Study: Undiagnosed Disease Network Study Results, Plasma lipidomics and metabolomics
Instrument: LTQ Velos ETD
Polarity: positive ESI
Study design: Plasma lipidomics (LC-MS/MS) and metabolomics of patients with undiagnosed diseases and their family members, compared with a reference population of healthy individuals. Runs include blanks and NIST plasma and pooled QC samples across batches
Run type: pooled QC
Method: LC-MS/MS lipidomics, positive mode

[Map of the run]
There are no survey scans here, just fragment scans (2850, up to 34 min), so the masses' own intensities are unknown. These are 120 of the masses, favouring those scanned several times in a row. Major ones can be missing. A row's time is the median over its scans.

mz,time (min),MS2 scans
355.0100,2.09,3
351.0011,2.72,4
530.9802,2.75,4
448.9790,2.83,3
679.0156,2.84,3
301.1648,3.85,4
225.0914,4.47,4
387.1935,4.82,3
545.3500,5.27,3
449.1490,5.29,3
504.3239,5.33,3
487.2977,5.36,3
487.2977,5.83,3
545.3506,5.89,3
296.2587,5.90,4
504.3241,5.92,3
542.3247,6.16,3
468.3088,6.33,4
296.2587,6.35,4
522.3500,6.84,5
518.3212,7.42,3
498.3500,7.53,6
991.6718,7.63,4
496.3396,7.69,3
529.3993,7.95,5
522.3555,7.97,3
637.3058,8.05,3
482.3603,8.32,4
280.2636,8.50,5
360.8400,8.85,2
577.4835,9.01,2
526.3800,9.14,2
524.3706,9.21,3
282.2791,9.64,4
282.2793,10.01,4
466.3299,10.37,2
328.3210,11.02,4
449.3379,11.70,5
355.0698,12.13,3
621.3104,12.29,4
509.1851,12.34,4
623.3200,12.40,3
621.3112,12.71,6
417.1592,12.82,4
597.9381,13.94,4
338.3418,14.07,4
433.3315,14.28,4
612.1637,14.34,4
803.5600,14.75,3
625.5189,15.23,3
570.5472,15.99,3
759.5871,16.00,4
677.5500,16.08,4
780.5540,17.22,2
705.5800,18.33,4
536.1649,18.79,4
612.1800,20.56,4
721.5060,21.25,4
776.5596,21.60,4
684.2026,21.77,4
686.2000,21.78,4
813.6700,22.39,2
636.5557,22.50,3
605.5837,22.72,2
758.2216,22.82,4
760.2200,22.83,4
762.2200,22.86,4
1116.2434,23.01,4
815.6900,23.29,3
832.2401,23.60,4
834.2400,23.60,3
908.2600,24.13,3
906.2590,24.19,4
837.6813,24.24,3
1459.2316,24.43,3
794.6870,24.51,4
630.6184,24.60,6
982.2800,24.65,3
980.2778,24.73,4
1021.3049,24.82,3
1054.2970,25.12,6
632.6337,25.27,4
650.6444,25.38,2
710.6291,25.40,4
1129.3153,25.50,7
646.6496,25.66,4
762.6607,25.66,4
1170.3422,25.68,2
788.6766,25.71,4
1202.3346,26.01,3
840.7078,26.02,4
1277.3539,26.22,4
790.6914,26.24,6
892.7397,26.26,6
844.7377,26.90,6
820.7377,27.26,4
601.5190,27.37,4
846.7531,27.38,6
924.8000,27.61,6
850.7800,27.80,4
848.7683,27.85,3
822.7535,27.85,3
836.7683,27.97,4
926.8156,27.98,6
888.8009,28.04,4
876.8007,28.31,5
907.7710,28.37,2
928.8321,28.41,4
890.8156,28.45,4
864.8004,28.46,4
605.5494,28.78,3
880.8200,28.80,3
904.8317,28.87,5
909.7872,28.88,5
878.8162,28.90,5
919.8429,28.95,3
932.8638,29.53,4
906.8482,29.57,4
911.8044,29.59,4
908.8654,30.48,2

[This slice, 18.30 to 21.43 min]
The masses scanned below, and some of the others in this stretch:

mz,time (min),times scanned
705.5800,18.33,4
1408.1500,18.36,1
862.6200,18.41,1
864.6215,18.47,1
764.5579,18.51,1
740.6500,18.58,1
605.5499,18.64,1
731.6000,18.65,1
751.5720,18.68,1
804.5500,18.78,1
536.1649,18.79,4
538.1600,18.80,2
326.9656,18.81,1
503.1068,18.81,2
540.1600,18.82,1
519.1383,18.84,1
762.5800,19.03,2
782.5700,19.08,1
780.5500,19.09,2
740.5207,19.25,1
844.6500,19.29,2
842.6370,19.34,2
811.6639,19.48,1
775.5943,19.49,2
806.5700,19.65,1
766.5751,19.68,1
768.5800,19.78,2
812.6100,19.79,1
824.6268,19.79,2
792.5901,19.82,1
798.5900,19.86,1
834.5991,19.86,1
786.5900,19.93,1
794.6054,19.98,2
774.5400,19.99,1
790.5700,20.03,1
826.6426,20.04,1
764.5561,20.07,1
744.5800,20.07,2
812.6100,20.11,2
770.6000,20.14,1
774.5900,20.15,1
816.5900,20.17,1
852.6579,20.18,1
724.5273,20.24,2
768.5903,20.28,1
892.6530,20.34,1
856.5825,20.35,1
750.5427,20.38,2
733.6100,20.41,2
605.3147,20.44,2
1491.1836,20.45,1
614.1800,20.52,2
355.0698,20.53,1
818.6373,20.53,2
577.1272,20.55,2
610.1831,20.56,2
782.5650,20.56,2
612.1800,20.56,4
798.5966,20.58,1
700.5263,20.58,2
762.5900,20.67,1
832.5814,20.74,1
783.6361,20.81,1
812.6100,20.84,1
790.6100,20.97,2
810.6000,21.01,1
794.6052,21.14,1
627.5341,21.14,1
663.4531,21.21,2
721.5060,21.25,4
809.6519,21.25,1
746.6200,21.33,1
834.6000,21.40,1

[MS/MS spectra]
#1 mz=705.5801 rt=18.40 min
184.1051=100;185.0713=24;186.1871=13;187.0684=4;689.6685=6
Tentative composition C40H82O7P+. This scan alone may not settle the call. Some main peaks are unassigned, so the spectrum may be mixed.

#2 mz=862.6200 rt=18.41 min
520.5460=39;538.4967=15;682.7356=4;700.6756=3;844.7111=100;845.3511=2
Tentative composition C46H88NO13+. This scan alone may not settle the call. Some main peaks are unassigned, so the spectrum may be mixed.

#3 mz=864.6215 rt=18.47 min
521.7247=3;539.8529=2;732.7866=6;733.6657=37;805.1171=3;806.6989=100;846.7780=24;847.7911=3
Tentative composition C46H88NO13+. The selected precursor is its M+2 isotope peak.

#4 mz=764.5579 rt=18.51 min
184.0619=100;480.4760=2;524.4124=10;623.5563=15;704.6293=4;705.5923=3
Tentative composition C44H79NO7P+.

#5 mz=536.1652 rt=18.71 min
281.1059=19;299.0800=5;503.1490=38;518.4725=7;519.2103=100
Reads as siloxane background ion. This scan alone may not settle the call. Estimated probability 0.93.

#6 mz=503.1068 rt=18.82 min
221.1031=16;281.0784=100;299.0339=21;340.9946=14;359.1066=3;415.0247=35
Reads as siloxane background ion. This scan alone may not settle the call. Estimated probability 0.93.

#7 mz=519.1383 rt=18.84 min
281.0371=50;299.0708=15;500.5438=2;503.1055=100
Reads as siloxane background ion. This scan alone may not settle the call. Estimated probability 0.93.

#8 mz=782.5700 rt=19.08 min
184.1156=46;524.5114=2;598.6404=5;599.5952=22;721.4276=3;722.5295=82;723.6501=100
Tentative composition C44H81NO8P+. Some main peaks are unassigned, so the spectrum may be mixed.

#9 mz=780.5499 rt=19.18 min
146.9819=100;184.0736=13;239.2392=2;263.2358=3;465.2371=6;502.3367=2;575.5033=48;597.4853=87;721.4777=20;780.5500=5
C42H80NNaO8P+; most likely C42H80NO8P as [M+Na]+. No structure assigned. Estimated probability 0.83. Class: Glycerophospholipids.
Peak formulas, by exact mass: 146.9819 C2H5NaO4P+ | 465.2371 C23H39NaO6P+ | 721.4777 C39H71NaO8P+ | 780.5500 precursor

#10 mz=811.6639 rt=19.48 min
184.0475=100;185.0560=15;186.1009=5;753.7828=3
Tentative composition C47H92N2O6P+. This scan alone may not settle the call.

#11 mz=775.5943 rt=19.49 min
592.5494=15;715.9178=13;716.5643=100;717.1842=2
Tentative composition C42H84N2O8P+. This scan alone may not settle the call.

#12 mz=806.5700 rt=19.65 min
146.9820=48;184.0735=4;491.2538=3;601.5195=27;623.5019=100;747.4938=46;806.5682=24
Likely the lipid PC 36:3 (C44H82NO8P, [M+Na]+). Estimated probability 0.83.
Peak formulas, by exact mass: 146.9820 C2H5NaO4P+ | 747.4938 C41H73NaO8P+ | 806.5682 precursor

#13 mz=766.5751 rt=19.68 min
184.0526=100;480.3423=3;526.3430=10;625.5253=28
Likely the lipid PC 36:3 (C44H82NO8P, [M+H-H2O]+). Estimated probability 0.74.
Peak formulas, by exact mass: 526.3430 C29H51O6P+•

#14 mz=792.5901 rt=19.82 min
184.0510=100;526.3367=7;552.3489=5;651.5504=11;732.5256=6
Tentative composition C46H83NO7P+. Estimated probability 0.84. Class: Glycerophospholipids. This scan alone may not settle the call.
Peak formulas, by exact mass: 184.0510 C12H8O2+•

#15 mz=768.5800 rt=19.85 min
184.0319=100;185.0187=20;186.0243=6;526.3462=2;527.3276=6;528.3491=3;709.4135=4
A weak lead: PC 36:3, C44H82NO8P, [M+H-H2O]+. The selected precursor is its M+2 isotope peak. Estimated probability 0.61.

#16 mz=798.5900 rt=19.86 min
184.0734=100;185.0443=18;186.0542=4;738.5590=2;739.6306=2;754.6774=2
Tentative composition C45H83NO8P+.

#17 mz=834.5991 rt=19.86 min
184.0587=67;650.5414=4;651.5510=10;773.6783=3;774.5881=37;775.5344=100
Tentative composition C48H85NO8P+. This scan alone may not settle the call.

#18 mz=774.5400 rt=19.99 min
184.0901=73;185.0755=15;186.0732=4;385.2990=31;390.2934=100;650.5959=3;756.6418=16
Tentative composition C45H77NO7P+. This scan alone may not settle the call. Estimated probability 0.78.
Peak formulas, by exact mass: 385.2990 C25H39NO2+•

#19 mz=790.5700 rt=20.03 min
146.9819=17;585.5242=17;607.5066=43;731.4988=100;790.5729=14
C44H82NNaO7P+; most likely C44H82NO7P as [M+Na]+. No structure assigned. Estimated probability 0.75.
Peak formulas, by exact mass: 146.9819 C2H5NaO4P+ | 731.4988 C41H73NaO7P+ | 790.5729 precursor

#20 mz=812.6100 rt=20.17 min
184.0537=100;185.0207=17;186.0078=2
Tentative composition C46H85NO8P+. The selected precursor is its M+2 isotope peak.

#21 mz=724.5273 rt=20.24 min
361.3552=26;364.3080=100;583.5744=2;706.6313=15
Tentative composition C41H75NO7P+. This scan alone may not settle the call.

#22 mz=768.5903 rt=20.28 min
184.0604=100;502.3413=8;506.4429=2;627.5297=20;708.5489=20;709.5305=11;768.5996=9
Tentative composition C44H83NO7P+. This scan alone may not settle the call. Estimated probability 0.79.
Peak formulas, by exact mass: 184.0604 C8H10NO4+

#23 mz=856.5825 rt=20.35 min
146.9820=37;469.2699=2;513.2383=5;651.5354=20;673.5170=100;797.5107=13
A weak lead: PC 40:6, C48H84NO8P, [M+Na]+. Estimated probability 0.61.
Peak formulas, by exact mass: 146.9820 C2H5NaO4P+ | 513.2383 C27H39NaO6P+ | 797.5107 C45H75NaO8P+

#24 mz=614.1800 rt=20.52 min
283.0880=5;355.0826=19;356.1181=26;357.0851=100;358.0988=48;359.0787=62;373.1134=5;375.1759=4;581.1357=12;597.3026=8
Tentative formulas, best first: C29H32N3O10S+ 0.08.

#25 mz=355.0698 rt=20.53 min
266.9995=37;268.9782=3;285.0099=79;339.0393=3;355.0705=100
Reads as siloxane background ion. Estimated probability 0.95.

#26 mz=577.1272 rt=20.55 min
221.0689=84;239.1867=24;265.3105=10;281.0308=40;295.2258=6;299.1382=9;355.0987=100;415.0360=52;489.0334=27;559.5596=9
Reads as siloxane background ion. This scan alone may not settle the call. Estimated probability 0.93.

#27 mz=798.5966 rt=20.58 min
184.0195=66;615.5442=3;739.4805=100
Tentative composition C45H85NO8P+. This scan alone may not settle the call. Some main peaks are unassigned, so the spectrum may be mixed.

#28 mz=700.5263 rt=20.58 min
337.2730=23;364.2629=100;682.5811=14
Tentative composition C39H75NO7P+. Estimated probability 0.86.
Peak formulas, by exact mass: 337.2730 C21H37O3+

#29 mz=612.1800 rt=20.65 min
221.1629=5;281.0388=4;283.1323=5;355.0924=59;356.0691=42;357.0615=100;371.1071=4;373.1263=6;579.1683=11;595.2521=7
Reads as siloxane background ion. This scan alone may not settle the call. Estimated probability 0.86.

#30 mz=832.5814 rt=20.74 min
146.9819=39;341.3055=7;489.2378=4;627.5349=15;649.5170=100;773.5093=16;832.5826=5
A weak lead: PC 38:4, C46H84NO8P, [M+Na]+. Estimated probability 0.50.
Peak formulas, by exact mass: 146.9819 C2H5NaO4P+ | 341.3055 C21H41O3+ | 489.2378 C25H39NaO6P+ | 773.5093 C43H75NaO8P+ | 832.5826 precursor

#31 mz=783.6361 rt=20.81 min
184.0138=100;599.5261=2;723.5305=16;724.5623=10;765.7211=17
C45H88N2O6P+; most likely C45H87N2O6P as [M+H]+. No structure assigned. This scan alone may not settle the call. Estimated probability 0.83.
Peak formulas, by exact mass: 724.5623 C42H79NO6P+

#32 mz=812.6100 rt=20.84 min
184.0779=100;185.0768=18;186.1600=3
Tentative composition C46H85NO8P+. The selected precursor is its M+2 isotope peak.

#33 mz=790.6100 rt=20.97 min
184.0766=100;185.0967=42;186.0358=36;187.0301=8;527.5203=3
Tentative composition C47H85NO6P+.
Peak formulas, by exact mass: 184.0766 C12H10NO+ | 185.0967 C13H13O+

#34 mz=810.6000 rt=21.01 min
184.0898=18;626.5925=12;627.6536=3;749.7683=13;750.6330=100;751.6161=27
Ion formula C46H85NO8P+; adduct and structure open. This scan alone may not settle the call. Some main peaks are unassigned, so the spectrum may be mixed.

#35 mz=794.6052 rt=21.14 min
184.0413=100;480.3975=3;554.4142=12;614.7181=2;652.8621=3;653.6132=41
Tentative composition C46H85NO7P+. This scan alone may not settle the call. Some main peaks are unassigned, so the spectrum may be mixed.

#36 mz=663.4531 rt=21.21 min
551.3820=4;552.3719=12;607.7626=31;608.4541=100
Ion formula C42H64O4P+; adduct and structure open. This scan alone may not settle the call. Some main peaks are unassigned, so the spectrum may be mixed.

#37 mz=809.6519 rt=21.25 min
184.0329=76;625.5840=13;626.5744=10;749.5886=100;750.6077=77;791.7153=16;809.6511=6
Tentative composition C47H90N2O6P+. This scan alone may not settle the call.

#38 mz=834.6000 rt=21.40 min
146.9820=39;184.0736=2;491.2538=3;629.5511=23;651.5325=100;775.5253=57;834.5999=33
Tentative composition C46H86NNaO8P+. Estimated probability 0.59.
Peak formulas, by exact mass: 146.9820 C2H5NaO4P+ | 629.5511 C41H73O4+ | 775.5253 C43H77NaO8P+ | 834.5999 precursor

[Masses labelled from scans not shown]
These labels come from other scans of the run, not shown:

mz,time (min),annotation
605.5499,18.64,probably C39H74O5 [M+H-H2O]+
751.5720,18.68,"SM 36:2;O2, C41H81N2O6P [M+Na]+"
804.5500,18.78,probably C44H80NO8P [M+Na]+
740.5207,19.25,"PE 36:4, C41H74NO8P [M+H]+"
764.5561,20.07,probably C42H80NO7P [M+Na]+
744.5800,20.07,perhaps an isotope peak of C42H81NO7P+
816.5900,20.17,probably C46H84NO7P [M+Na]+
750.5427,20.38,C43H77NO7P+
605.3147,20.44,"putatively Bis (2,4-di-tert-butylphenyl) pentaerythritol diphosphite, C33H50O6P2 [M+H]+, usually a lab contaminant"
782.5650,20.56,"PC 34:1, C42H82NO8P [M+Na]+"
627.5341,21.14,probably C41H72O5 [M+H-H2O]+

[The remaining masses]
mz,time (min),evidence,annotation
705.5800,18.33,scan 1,tentatively C40H82O7P+ (the spectrum may be mixed)
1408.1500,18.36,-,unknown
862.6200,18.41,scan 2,tentatively C46H88NO13+ (the spectrum may be mixed)
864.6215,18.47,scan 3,perhaps an isotope peak of C46H88NO13+
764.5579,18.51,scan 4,tentatively C44H79NO7P+
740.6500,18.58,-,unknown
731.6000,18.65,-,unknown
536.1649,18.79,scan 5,probably a siloxane background ion
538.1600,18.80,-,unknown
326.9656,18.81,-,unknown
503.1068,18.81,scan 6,probably a siloxane background ion
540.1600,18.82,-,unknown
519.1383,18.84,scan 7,probably a siloxane background ion
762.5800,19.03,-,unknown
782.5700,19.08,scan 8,tentatively C44H81NO8P+ (the spectrum may be mixed)
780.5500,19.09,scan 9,probably C42H80NO8P [M+Na]+
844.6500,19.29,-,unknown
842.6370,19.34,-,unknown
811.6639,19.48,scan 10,tentatively C47H92N2O6P+
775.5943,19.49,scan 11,tentatively C42H84N2O8P+
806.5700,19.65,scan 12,"likely PC 36:3, C44H82NO8P [M+Na]+"
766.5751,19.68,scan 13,"likely PC 36:3, C44H82NO8P [M+H-H2O]+"
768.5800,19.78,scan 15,perhaps an isotope peak of C44H81NO7P+
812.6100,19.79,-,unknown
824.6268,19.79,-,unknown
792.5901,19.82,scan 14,tentatively C46H83NO7P+
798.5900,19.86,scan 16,perhaps an isotope peak of C45H83NO8P+
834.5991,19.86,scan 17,tentatively C48H85NO8P+
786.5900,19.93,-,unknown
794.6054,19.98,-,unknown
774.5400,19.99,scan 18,tentatively C45H77NO7P+
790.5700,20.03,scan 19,probably C44H82NO7P [M+Na]+
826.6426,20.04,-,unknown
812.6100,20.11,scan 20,perhaps an isotope peak of C46H85NO8P+
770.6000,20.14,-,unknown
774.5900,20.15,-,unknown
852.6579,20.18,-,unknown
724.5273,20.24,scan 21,tentatively C41H75NO7P+
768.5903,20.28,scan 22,tentatively C44H83NO7P+
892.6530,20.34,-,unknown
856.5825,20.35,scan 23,"tentatively PC 40:6, C48H84NO8P [M+Na]+"
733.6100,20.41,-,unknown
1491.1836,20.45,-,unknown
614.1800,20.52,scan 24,unknown
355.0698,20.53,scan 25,probably a siloxane background ion
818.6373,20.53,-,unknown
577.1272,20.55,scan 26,probably a siloxane background ion
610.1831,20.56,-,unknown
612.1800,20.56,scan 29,probably a siloxane background ion
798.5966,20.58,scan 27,tentatively C45H85NO8P+ (the spectrum may be mixed)
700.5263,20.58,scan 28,tentatively C39H75NO7P+
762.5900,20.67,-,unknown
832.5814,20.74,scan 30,"tentatively PC 38:4, C46H84NO8P [M+Na]+"
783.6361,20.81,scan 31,probably C45H87N2O6P [M+H]+
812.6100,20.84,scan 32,perhaps an isotope peak of C46H85NO8P+
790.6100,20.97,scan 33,tentatively C47H85NO6P+
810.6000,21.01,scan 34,probably C46H85NO8P+ (the spectrum may be mixed)
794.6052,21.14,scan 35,tentatively C46H85NO7P+ (the spectrum may be mixed)
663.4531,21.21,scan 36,probably C42H64O4P+ (the spectrum may be mixed)
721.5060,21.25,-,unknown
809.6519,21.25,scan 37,tentatively C47H90N2O6P+
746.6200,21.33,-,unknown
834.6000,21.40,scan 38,tentatively C46H86NNaO8P+